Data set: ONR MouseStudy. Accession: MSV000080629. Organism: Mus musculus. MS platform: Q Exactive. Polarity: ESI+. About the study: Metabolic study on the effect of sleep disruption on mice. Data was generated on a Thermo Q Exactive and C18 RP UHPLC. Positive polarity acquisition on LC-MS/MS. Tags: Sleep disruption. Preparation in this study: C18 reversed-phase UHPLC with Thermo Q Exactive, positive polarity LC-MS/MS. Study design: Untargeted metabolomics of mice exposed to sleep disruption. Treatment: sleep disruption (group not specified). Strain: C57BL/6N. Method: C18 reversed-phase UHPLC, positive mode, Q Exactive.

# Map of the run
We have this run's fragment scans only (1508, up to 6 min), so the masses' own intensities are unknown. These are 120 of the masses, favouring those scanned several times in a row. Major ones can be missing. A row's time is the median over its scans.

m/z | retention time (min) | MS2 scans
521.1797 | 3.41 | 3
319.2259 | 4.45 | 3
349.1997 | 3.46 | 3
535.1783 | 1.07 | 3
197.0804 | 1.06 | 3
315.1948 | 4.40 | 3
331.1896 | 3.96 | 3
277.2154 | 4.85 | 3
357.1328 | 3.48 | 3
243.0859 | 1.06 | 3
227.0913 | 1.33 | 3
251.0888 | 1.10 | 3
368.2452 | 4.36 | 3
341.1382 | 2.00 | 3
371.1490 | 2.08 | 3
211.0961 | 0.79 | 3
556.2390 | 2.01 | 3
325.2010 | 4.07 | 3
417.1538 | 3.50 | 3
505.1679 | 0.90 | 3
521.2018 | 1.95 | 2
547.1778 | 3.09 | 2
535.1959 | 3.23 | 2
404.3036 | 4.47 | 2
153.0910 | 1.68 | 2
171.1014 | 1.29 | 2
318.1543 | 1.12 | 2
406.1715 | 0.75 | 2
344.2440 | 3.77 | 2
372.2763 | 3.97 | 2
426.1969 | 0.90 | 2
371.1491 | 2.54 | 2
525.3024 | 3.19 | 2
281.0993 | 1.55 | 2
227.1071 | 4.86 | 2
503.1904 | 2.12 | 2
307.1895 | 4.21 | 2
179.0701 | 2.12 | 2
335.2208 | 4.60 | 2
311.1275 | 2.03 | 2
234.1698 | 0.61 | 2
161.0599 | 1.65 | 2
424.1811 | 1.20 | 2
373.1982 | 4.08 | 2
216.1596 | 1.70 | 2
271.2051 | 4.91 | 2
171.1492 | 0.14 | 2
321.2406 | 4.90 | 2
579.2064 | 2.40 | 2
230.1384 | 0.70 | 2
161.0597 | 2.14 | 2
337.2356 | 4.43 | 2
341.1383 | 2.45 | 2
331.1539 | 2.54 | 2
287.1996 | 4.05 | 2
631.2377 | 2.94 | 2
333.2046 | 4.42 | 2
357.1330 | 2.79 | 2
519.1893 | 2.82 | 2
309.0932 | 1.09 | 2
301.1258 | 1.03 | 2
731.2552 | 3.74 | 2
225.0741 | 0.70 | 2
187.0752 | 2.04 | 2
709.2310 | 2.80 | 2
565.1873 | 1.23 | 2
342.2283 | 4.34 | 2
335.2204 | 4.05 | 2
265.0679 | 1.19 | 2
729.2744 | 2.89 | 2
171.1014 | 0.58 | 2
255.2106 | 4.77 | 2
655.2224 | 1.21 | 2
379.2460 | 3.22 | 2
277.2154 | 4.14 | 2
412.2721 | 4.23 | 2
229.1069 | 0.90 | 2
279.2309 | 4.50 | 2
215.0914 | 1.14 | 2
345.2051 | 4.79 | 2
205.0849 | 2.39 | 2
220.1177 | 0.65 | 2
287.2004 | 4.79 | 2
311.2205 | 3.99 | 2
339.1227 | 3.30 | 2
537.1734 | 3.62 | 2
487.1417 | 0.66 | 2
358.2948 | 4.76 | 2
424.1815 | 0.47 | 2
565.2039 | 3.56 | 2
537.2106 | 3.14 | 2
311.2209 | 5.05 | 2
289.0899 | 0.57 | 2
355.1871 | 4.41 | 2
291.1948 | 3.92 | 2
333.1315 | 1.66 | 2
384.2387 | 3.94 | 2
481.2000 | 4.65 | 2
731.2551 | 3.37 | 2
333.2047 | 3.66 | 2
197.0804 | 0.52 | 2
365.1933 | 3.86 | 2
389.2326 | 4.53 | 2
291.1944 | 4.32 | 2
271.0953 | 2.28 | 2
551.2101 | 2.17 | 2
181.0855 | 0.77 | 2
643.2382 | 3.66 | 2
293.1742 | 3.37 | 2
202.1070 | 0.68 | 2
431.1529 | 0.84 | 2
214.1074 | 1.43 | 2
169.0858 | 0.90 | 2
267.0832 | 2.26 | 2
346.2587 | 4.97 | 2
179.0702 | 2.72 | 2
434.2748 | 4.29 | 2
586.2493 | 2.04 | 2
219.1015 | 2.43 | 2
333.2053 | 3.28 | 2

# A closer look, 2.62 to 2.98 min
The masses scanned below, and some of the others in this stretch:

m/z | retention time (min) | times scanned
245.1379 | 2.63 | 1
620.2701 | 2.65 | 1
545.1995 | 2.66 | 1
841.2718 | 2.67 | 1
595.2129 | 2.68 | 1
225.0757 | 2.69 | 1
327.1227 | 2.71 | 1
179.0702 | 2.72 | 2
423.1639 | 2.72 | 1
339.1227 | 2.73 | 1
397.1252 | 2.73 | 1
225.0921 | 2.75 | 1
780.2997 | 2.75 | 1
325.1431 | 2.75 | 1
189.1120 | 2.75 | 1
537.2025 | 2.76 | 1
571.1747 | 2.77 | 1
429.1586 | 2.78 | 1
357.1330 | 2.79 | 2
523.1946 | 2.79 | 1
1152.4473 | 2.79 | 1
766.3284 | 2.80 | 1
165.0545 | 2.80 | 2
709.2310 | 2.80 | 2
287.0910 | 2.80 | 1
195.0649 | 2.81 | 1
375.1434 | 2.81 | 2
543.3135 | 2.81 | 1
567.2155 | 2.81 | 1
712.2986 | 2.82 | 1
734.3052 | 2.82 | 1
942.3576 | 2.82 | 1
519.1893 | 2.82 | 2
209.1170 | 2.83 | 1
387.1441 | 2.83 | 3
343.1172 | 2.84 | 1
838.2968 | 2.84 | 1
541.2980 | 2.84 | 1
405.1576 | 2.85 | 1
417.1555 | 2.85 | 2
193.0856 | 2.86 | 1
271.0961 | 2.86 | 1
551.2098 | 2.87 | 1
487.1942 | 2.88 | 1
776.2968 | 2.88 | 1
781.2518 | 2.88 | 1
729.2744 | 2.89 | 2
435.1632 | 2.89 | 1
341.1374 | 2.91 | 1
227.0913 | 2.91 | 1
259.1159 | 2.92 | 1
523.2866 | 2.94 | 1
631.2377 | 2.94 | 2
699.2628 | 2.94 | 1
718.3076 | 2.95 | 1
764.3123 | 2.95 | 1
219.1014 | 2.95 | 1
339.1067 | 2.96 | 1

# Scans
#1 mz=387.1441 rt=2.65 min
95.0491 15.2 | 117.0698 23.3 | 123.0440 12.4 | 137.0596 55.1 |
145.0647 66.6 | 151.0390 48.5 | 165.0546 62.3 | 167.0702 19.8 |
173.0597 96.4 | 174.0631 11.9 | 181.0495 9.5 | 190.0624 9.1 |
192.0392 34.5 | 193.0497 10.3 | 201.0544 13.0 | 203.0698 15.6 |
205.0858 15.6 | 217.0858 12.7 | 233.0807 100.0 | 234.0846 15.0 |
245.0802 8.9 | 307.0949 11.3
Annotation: The ion is C21H23O7+. Confidence 1.00.
Peaks: 95.0491 C6H7O+; 117.0698 C9H9+; 123.0440 C7H7O2+; 145.0647 C10H9O+; 151.0390 C8H7O3+; 165.0546 C9H9O3+; 167.0702 C9H11O3+; 173.0597 C11H9O2+; 181.0495 C9H9O4+; 193.0497 C10H9O4+; 201.0544 C12H9O3+; 203.0698 C12H11O3+; 205.0858 C12H13O3+; 217.0858 C13H13O3+; 233.0807 C13H13O4+; 245.0802 C14H13O4+; 307.0949 C19H15O4+

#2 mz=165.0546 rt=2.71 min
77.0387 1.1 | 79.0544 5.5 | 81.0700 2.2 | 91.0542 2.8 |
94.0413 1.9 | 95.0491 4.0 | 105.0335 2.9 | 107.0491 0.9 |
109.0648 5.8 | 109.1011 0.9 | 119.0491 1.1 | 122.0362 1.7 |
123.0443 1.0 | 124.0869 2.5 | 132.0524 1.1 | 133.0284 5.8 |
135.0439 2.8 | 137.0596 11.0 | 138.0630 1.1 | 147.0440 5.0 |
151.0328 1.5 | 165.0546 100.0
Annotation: The ion is C9H9O3+. Possibly formed in the source. Confidence 1.00.
Peaks: 77.0387 C6H5+ loss of C3H4O3; 79.0544 C6H7+ loss of C3H2O3; 81.0700 C6H9+ loss of C3O3; 91.0542 C7H7+ loss of C2H2O3; 94.0413 C6H6O+•; 95.0491 C6H7O+ loss of C3H2O2; 105.0335 C7H5O+ loss of C2H4O2; 107.0491 C7H7O+ loss of C2H2O2; 109.0648 C7H9O+ loss of C2O2; 119.0491 C8H7O+ loss of CH2O2; 122.0362 C7H6O2+•; 123.0443 C7H7O2+ loss of C2H2O; 133.0284 C8H5O2+ loss of CH4O; 135.0439 C8H7O2+ loss of CH2O; 147.0440 C9H7O2+ loss of H2O; 165.0546 C9H9O3+ precursor

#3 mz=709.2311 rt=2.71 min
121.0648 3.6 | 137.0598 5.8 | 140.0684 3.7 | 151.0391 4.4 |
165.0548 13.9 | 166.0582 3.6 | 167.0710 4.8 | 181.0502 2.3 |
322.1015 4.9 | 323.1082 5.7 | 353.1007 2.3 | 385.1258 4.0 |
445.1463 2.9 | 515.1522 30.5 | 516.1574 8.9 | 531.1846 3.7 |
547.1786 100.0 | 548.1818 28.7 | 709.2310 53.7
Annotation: [M+Na]+ of Nuezhenide (C31H42O17); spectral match. OC1C(COC(=O)CC2C(C(=O)OC)=COC(OC3OC(CO)C(O)C(O)C3O)C2=CC)OC(OCCc2ccc(O)cc2)C(O)C1O Regioisomers cannot be ruled out by MS2. Class: Saccharolipids.
Peaks: 165.0548 C9H9O3+; 515.1522 C24H28NaO11+; 547.1786 C25H32NaO12+; 709.2310 C31H42NaO17+ precursor

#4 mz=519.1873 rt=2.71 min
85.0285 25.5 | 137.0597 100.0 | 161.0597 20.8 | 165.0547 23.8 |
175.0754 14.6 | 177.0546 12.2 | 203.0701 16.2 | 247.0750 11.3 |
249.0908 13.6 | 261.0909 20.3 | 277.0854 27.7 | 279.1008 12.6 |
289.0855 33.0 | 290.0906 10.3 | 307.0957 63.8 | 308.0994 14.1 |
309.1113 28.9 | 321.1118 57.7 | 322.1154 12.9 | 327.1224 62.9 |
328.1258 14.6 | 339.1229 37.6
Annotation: Tentatively COc1cc(C2Oc3c(OC)cc(C=CC=O)cc3C2COC2OC(CO)C(O)C(O)C2O)ccc1O or a related isomer (C26H30O11, [M+H]+). Confidence 0.51. Likely class: 2-arylbenzofuran flavonoids.
Possible structures for C26H30O11 [M+H]+ (probability): COc1cc(C2Oc3c(OC)cc(C=CC=O)cc3C2COC2OC(CO)C(O)C(O)C2O)ccc1O: 0.20; other: 0.80
Peaks: 85.0285 C4H5O2+; 161.0597 C10H9O2+; 165.0547 C9H9O3+; 175.0754 C11H11O2+; 177.0546 C10H9O3+; 203.0701 C12H11O3+; 247.0750 C17H11O2+; 249.0908 C17H13O2+; 261.0909 C18H13O2+; 277.0854 C18H13O3+; 279.1008 C18H15O3+; 307.0957 C19H15O4+; 309.1113 C19H17O4+; 321.1118 C20H17O4+; 327.1224 C19H19O5+; 339.1229 C20H19O5+

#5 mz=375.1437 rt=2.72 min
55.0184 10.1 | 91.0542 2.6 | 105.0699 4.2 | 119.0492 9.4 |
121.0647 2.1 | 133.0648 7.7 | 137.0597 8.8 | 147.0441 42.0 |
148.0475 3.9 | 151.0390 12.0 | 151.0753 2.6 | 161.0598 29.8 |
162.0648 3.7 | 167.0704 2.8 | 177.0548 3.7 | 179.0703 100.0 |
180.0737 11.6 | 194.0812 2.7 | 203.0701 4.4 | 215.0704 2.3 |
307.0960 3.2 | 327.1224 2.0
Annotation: C20H23O7+; most likely C20H22O7 as [M+H]+. No structure assigned. Confidence 0.81.
Peaks: 55.0184 C3H3O+; 105.0699 C8H9+; 119.0492 C8H7O+; 133.0648 C9H9O+; 147.0441 C9H7O2+; 151.0390 C8H7O3+; 161.0598 C10H9O2+; 179.0703 C10H11O3+; 203.0701 C12H11O3+

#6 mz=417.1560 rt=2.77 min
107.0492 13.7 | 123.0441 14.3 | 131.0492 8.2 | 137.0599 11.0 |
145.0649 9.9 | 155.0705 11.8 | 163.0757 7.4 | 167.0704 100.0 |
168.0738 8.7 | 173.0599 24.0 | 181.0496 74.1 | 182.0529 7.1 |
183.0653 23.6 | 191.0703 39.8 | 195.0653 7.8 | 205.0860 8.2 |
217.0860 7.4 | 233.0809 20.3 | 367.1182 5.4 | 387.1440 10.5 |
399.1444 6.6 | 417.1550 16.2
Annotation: The ion is C22H25O8+. Confidence 1.00. Likely class: Furanoid lignans.
Peaks: 107.0492 C7H7O+; 123.0441 C7H7O2+; 131.0492 C9H7O+; 145.0649 C10H9O+; 155.0705 C8H11O3+; 163.0757 C10H11O2+; 167.0704 C9H11O3+; 173.0599 C11H9O2+; 181.0496 C9H9O4+; 183.0653 C9H11O4+; 191.0703 C11H11O3+; 195.0653 C10H11O4+; 205.0860 C12H13O3+; 217.0860 C13H13O3+; 233.0809 C13H13O4+; 367.1182 C21H19O6+; 387.1440 C21H23O7+ loss of CH2O; 399.1444 C22H23O7+ loss of H2O; 417.1550 C22H25O8+ precursor

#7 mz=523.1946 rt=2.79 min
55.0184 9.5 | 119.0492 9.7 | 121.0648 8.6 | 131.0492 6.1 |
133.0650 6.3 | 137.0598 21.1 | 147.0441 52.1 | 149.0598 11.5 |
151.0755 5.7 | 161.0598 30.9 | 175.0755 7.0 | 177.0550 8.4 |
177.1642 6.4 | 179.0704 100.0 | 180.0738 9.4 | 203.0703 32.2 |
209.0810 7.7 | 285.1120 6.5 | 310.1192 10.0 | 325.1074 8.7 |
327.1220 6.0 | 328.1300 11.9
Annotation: The ion is C29H31O9+. Confidence 0.95.
Peaks: 55.0184 C3H3O+; 119.0492 C8H7O+; 131.0492 C9H7O+; 133.0650 C9H9O+; 147.0441 C9H7O2+; 149.0598 C9H9O2+; 151.0755 C9H11O2+; 161.0598 C10H9O2+; 175.0755 C11H11O2+; 177.0550 C10H9O3+; 177.1642 C13H21+; 179.0704 C10H11O3+; 203.0703 C12H11O3+; 209.0810 C11H13O4+; 285.1120 C17H17O4+; 325.1074 C19H17O5+; 327.1220 C19H19O5+; 328.1300 C19H20O5+•

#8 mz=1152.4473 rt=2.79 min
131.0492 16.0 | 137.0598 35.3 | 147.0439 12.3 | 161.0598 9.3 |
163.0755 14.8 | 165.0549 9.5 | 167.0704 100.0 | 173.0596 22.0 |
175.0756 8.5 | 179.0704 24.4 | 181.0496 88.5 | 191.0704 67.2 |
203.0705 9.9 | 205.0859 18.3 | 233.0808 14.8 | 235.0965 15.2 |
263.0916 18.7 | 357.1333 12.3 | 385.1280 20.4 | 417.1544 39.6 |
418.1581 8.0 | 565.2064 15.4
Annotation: No formula scored well. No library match.

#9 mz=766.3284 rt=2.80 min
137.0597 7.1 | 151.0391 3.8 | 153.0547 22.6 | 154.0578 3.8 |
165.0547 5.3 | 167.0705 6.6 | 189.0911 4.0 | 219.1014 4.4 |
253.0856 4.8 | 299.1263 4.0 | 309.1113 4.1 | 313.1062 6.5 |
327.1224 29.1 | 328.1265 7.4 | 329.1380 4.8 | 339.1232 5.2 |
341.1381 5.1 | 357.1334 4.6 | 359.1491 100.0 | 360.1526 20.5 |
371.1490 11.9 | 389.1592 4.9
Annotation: C37H52NO16+; most likely C37H48O16 as [M+NH4]+. No structure assigned. Confidence 0.98. Likely class: 2-arylbenzofuran flavonoids.
Peaks: 153.0547 C8H9O3+; 165.0547 C9H9O3+; 167.0705 C9H11O3+; 189.0911 C12H13O2+; 219.1014 C13H15O3+; 253.0856 C16H13O3+; 309.1113 C19H17O4+; 313.1062 C18H17O5+; 327.1224 C19H19O5+; 329.1380 C19H21O5+; 339.1232 C20H19O5+; 341.1381 C20H21O5+; 357.1334 C20H21O6+; 359.1491 C20H23O6+; 371.1490 C21H23O6+; 389.1592 C21H25O7+

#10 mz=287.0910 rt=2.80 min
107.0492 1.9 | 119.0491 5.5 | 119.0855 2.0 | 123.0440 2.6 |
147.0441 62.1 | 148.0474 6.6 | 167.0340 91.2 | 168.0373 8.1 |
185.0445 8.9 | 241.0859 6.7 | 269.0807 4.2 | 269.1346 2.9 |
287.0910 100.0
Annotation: Putatively Sakuranetin (C16H14O5, [M+H]+): COc1cc(O)c2c(c1)OC(c1ccc(O)cc1)CC2=O. Compound class: Flavonoids.
Peaks: 107.0492 C7H7O+; 119.0491 C8H7O+; 123.0440 C7H7O2+; 147.0441 C9H7O2+; 167.0340 C8H7O4+; 287.0910 C16H15O5+ precursor

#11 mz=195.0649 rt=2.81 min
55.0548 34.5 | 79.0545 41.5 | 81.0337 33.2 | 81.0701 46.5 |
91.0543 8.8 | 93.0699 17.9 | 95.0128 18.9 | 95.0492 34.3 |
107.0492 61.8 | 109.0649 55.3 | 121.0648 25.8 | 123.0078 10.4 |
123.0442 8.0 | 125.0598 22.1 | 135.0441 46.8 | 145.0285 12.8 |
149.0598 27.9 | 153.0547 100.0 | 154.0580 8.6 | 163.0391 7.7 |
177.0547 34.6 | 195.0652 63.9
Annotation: The ion is C10H11O4+. Confidence 1.00.
Peaks: 55.0548 C4H7+; 79.0545 C6H7+; 81.0337 C5H5O+; 81.0701 C6H9+; 91.0543 C7H7+; 93.0699 C7H9+; 95.0128 C5H3O2+; 95.0492 C6H7O+; 107.0492 C7H7O+ loss of C3H4O3; 109.0649 C7H9O+ loss of C3H2O3; 123.0442 C7H7O2+ loss of C3H4O2; 125.0598 C7H9O2+ loss of C3H2O2; 135.0441 C8H7O2+ loss of C2H4O2; 145.0285 C9H5O2+; 149.0598 C9H9O2+ loss of CH2O2; 153.0547 C8H9O3+ loss of C2H2O; 163.0391 C9H7O3+ loss of CH4O; 177.0547 C10H9O3+ loss of H2O; 195.0652 C10H11O4+ precursor

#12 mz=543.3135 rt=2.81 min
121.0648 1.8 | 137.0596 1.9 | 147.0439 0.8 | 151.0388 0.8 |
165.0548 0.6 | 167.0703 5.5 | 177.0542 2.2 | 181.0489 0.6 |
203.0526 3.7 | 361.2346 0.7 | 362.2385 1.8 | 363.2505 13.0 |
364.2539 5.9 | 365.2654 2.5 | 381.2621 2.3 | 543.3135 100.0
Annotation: C26H48NaO10+; most likely C26H48O10 as [M+Na]+. No structure assigned. Confidence 0.95.
Peaks: 147.0439 C9H7O2+; 151.0388 C8H7O3+; 165.0548 C9H9O3+; 167.0703 C9H11O3+; 177.0542 C10H9O3+; 181.0489 C9H9O4+; 203.0526 C6H12NaO6+; 361.2346 C20H34NaO4+; 363.2505 C20H36NaO4+; 365.2654 C20H38NaO4+; 381.2621 C20H38NaO5+; 543.3135 C26H48NaO10+ precursor

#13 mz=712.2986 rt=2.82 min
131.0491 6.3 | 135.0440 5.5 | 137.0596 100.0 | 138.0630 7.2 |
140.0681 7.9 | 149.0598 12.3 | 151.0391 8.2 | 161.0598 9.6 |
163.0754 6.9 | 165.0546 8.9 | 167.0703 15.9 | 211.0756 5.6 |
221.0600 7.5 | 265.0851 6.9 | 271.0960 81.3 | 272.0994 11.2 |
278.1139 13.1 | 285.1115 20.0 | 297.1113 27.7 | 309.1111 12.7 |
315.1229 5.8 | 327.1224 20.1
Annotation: C37H46NO13+; most likely C37H42O13 as [M+NH4]+. No structure assigned. Confidence 0.79.
Peaks: 131.0491 C9H7O+; 135.0440 C8H7O2+; 149.0598 C9H9O2+; 151.0391 C8H7O3+; 161.0598 C10H9O2+; 163.0754 C10H11O2+; 165.0546 C9H9O3+; 167.0703 C9H11O3+; 211.0756 C14H11O2+; 221.0600 C15H9O2+; 265.0851 C17H13O3+; 271.0960 C16H15O4+; 278.1139 C15H18O5+•; 285.1115 C17H17O4+; 297.1113 C18H17O4+; 309.1111 C19H17O4+; 315.1229 C18H19O5+; 327.1224 C19H19O5+

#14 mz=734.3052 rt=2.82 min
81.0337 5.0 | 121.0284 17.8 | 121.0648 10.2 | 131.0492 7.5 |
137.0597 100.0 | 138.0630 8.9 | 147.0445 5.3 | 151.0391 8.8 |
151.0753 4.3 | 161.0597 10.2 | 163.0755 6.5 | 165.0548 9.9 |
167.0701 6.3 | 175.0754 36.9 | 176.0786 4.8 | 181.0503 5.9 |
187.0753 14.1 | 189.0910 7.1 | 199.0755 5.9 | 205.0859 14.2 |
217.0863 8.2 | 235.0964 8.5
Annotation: C36H48NO15+; most likely C36H44O15 as [M+NH4]+. No structure assigned. Confidence 0.94.
Peaks: 81.0337 C5H5O+; 121.0284 C7H5O2+; 131.0492 C9H7O+; 147.0445 C9H7O2+; 151.0391 C8H7O3+; 151.0753 C9H11O2+; 161.0597 C10H9O2+; 163.0755 C10H11O2+; 165.0548 C9H9O3+; 167.0701 C9H11O3+; 175.0754 C11H11O2+; 181.0503 C9H9O4+; 187.0753 C12H11O2+; 189.0910 C12H13O2+; 199.0755 C13H11O2+; 205.0859 C12H13O3+; 217.0863 C13H13O3+; 235.0964 C13H15O4+

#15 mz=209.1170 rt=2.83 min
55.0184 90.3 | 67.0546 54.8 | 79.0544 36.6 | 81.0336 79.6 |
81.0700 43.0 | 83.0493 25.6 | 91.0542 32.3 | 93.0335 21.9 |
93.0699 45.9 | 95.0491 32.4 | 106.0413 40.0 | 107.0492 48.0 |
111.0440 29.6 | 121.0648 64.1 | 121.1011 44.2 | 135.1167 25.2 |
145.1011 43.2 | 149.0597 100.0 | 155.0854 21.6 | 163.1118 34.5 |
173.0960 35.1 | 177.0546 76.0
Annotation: The ion is C12H17O3+. Confidence 1.00.
Peaks: 55.0184 C3H3O+; 67.0546 C5H7+; 79.0544 C6H7+; 81.0336 C5H5O+; 81.0700 C6H9+; 83.0493 C5H7O+; 91.0542 C7H7+; 93.0335 C6H5O+; 93.0699 C7H9+; 95.0491 C6H7O+; 106.0413 C7H6O+•; 107.0492 C7H7O+; 111.0440 C6H7O2+ loss of C6H10O; 121.1011 C9H13+ loss of C3H4O3; 135.1167 C10H15+ loss of C2H2O3; 145.1011 C11H13+ loss of CH2O2 + H2O; 149.0597 C9H9O2+ loss of C3H8O; 155.0854 C12H11+ loss of 3 H2O; 163.1118 C11H15O+ loss of CH2O2; 173.0960 C12H13O+ loss of 2 H2O

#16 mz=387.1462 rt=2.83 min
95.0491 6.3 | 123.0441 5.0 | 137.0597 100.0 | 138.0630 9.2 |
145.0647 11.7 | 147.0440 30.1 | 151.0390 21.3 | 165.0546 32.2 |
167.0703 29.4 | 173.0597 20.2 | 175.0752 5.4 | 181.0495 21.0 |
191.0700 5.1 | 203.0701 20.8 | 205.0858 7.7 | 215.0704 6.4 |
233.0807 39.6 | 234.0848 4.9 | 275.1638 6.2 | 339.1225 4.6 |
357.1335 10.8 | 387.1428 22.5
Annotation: The ion is C21H23O7+. Confidence 1.00.
Peaks: 95.0491 C6H7O+; 123.0441 C7H7O2+; 145.0647 C10H9O+; 147.0440 C9H7O2+; 151.0390 C8H7O3+; 165.0546 C9H9O3+; 167.0703 C9H11O3+; 173.0597 C11H9O2+; 175.0752 C11H11O2+; 181.0495 C9H9O4+; 191.0700 C11H11O3+; 203.0701 C12H11O3+; 205.0858 C12H13O3+; 215.0704 C13H11O3+; 233.0807 C13H13O4+; 339.1225 C20H19O5+ loss of CH4O2; 357.1335 C20H21O6+ loss of CH2O; 387.1428 C21H23O7+ precursor

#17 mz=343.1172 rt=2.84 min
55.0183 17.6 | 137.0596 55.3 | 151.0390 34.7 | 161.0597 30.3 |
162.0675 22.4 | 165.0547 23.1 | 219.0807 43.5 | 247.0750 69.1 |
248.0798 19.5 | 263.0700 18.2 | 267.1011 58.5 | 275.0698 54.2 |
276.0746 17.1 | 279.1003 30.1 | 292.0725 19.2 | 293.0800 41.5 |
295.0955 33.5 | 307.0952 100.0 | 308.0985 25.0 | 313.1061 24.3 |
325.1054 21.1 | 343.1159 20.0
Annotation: Tentatively COc1cc(C2Oc3c(O)cc(C=CC=O)cc3C2CO)ccc1O or a related isomer (C19H18O6, [M+H]+). Confidence 0.50.
Possible structures for C19H18O6 [M+H]+ (probability): COc1cc(C2Oc3c(O)cc(C=CC=O)cc3C2CO)ccc1O: 0.18; other: 0.82
Peaks: 55.0183 C3H3O+; 151.0390 C8H7O3+; 161.0597 C10H9O2+; 162.0675 C10H10O2+•; 165.0547 C9H9O3+; 219.0807 C16H11O+; 247.0750 C17H11O2+; 263.0700 C17H11O3+; 267.1011 C17H15O3+ loss of C2H4O3; 275.0698 C18H11O3+; 279.1003 C18H15O3+ loss of CH2O2 + H2O; 292.0725 C18H12O4+•; 293.0800 C18H13O4+; 295.0955 C18H15O4+ loss of CH4O2; 307.0952 C19H15O4+ loss of 2 H2O; 313.1061 C18H17O5+ loss of CH2O; 325.1054 C19H17O5+ loss of H2O; 343.1159 C19H19O6+ precursor

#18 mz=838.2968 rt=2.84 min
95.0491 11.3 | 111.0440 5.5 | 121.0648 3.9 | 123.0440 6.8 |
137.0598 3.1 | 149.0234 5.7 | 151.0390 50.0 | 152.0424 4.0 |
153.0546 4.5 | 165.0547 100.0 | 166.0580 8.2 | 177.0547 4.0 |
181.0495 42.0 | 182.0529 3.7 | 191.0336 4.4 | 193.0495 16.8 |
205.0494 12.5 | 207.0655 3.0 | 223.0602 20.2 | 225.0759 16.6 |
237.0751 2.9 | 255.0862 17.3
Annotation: C35H52NO22+; most likely C35H48O22 as [M+NH4]+. No structure assigned. Confidence 0.99.
Peaks: 95.0491 C6H7O+; 111.0440 C6H7O2+; 123.0440 C7H7O2+; 149.0234 C8H5O3+; 151.0390 C8H7O3+; 153.0546 C8H9O3+; 165.0547 C9H9O3+; 181.0495 C9H9O4+; 191.0336 C10H7O4+; 193.0495 C10H9O4+; 205.0494 C11H9O4+; 223.0602 C11H11O5+; 225.0759 C11H13O5+; 255.0862 C12H15O6+

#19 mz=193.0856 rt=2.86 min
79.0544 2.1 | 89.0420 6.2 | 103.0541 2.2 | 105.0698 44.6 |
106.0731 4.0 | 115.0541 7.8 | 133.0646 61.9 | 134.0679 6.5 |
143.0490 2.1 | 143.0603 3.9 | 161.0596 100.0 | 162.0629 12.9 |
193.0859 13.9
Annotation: The ion is C11H13O3+. Confidence 1.00. Likely class: Phenols.
Peaks: 105.0698 C8H9+ loss of C3H4O3; 115.0541 C9H7+ loss of C2H6O3; 133.0646 C9H9O+ loss of C2H4O2; 161.0596 C10H9O2+ loss of CH4O; 193.0859 C11H13O3+ precursor

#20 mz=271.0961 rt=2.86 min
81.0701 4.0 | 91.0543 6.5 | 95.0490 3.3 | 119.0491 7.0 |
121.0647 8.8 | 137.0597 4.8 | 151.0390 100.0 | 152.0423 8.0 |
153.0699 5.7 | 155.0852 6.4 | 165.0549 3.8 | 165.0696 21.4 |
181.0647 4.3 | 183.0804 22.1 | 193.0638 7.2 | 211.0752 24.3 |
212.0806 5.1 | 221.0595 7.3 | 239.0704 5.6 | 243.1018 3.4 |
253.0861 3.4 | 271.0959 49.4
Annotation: The ion is C16H15O4+. Confidence 1.00.
Peaks: 91.0543 C7H7+; 119.0491 C8H7O+; 151.0390 C8H7O3+; 153.0699 C12H9+; 155.0852 C12H11+; 165.0696 C13H9+; 181.0647 C13H9O+ loss of C3H6O3; 183.0804 C13H11O+ loss of C3H4O3; 193.0638 C14H9O+ loss of C2H6O3; 211.0752 C14H11O2+ loss of C2H4O2; 221.0595 C15H9O2+; 239.0704 C15H11O3+ loss of CH4O; 271.0959 C16H15O4+ precursor

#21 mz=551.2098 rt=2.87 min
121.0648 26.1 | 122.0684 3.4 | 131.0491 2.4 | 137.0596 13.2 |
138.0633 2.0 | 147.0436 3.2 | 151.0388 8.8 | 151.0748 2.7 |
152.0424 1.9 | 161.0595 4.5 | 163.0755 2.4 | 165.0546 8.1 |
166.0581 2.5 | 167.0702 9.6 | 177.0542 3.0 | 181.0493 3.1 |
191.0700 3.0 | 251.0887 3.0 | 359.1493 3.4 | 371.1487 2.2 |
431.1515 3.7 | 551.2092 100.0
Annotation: Tentative composition C25H36NaO12+. The call may need more than this one scan. Confidence 0.62.
Peaks: 131.0491 C9H7O+; 147.0436 C9H7O2+; 151.0388 C8H7O3+; 151.0748 C9H11O2+; 161.0595 C10H9O2+; 163.0755 C10H11O2+; 165.0546 C9H9O3+; 167.0702 C9H11O3+; 177.0542 C10H9O3+; 181.0493 C9H9O4+; 191.0700 C11H11O3+; 251.0887 C11H16NaO5+; 359.1493 C20H23O6+; 431.1515 C17H28NaO11+; 551.2092 C25H36NaO12+ precursor

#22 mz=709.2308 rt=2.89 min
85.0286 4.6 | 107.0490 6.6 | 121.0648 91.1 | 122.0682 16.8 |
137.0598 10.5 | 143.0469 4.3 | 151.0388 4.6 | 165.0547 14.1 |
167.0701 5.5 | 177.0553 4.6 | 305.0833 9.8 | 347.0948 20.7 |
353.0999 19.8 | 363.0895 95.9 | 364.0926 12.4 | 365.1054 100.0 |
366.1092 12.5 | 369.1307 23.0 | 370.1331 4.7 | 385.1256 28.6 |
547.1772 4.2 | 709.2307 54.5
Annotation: [M+Na]+, C31H42O17, CC=C1C(OC2OC(COC3OC(CO)C(O)C(O)C3O)C(O)C(O)C2O)OC=C(C(=O)OC)C1CC(=O)OCCc1ccc(O)cc1, Excelside b [level 2] Stereochemistry is not determined. Belongs to Prenol lipids.
Peaks: 85.0286 C4H5O2+; 143.0469 C8H8NaO+; 165.0547 C9H9O3+; 305.0833 C10H18NaO9+; 347.0948 C12H20NaO10+; 363.0895 C12H20NaO11+; 369.1307 C19H22NaO6+; 385.1256 C19H22NaO7+; 709.2307 C31H42NaO17+ precursor

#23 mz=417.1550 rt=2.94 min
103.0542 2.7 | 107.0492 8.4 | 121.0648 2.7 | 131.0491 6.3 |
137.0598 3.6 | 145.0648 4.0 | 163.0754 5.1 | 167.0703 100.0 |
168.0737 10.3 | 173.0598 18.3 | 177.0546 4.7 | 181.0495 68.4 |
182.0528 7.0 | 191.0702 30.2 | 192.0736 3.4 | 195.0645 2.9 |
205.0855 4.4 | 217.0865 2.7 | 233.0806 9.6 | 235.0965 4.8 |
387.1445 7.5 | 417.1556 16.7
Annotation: The ion is C22H25O8+. Confidence 1.00. Likely class: Furanoid lignans.
Peaks: 107.0492 C7H7O+; 131.0491 C9H7O+; 145.0648 C10H9O+; 163.0754 C10H11O2+; 167.0703 C9H11O3+; 173.0598 C11H9O2+; 177.0546 C10H9O3+; 181.0495 C9H9O4+; 191.0702 C11H11O3+; 205.0855 C12H13O3+; 233.0806 C13H13O4+; 235.0965 C13H15O4+; 387.1445 C21H23O7+ loss of CH2O; 417.1556 C22H25O8+ precursor

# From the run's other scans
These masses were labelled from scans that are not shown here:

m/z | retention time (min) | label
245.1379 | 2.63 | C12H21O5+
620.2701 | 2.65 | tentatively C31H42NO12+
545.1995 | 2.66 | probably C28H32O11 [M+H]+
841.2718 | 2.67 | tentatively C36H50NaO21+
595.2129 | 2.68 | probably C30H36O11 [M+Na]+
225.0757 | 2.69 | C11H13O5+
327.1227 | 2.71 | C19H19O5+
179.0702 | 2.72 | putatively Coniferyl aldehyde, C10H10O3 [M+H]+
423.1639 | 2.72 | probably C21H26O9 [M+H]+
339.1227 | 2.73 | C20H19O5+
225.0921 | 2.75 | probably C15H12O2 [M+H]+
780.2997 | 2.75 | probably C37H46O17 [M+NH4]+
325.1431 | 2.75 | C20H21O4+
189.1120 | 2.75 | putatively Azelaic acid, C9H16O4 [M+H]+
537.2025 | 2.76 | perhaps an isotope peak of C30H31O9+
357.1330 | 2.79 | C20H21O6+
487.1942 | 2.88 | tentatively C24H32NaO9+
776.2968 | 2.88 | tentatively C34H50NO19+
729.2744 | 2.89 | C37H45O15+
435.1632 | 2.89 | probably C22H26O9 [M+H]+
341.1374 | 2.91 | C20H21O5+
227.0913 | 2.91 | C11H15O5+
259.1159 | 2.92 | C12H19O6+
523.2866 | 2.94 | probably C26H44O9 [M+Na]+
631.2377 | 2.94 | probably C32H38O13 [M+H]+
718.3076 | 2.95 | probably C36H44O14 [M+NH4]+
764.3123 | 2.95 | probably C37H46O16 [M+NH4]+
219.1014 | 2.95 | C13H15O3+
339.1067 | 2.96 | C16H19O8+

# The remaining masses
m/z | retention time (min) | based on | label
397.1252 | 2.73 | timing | probably [M+Na]+ of the molecule that gives 375.1434 (C20H22O7)
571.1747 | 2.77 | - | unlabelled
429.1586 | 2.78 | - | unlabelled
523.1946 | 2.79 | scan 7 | C29H31O9+
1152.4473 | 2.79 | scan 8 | unlabelled
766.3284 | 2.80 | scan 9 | probably C37H48O16 [M+NH4]+
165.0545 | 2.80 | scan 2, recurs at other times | C9H9O3+ (perhaps background, or a peak's tail)
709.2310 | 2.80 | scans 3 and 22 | putatively Nuezhenide or an isomer, C31H42O17 [M+Na]+
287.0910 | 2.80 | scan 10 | putatively Sakuranetin, C16H14O5 [M+H]+
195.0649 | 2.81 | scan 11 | C10H11O4+
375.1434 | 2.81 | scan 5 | probably C20H22O7 [M+H]+
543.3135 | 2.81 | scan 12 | probably C26H48O10 [M+Na]+
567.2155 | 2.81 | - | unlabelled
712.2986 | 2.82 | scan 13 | probably C37H42O13 [M+NH4]+
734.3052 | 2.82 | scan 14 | probably C36H44O15 [M+NH4]+
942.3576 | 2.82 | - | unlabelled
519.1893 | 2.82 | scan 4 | tentatively COc1cc(C2Oc3c(OC)cc(C=CC=O)cc3C2COC2OC(CO)C(O)C(O)C2O)ccc1O or an isomer, C26H30O11 [M+H]+
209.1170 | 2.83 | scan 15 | C12H17O3+
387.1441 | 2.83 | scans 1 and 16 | C21H23O7+
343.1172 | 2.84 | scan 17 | tentatively COc1cc(C2Oc3c(O)cc(C=CC=O)cc3C2CO)ccc1O or an isomer, C19H18O6 [M+H]+
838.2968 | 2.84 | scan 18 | probably C35H48O22 [M+NH4]+
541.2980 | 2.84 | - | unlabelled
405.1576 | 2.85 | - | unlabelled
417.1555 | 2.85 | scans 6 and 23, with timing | probably [M+H-H2O]+ of the molecule that gives 435.1632 (C22H26O9)
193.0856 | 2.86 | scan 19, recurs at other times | C11H13O3+ (perhaps background, or a peak's tail)
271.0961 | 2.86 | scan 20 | C16H15O4+
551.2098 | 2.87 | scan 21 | tentatively C25H36NaO12+
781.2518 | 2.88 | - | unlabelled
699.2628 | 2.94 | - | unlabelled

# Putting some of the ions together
- At 2.81 min, 2 masses probably come from one molecule, C20H22O7: 375.1434 [M+H]+ and 397.1252 [M+Na]+.
- At 2.89 min, 2 masses probably come from one molecule, C22H26O9: 435.1632 [M+H]+ and 417.1555 [M+H-H2O]+.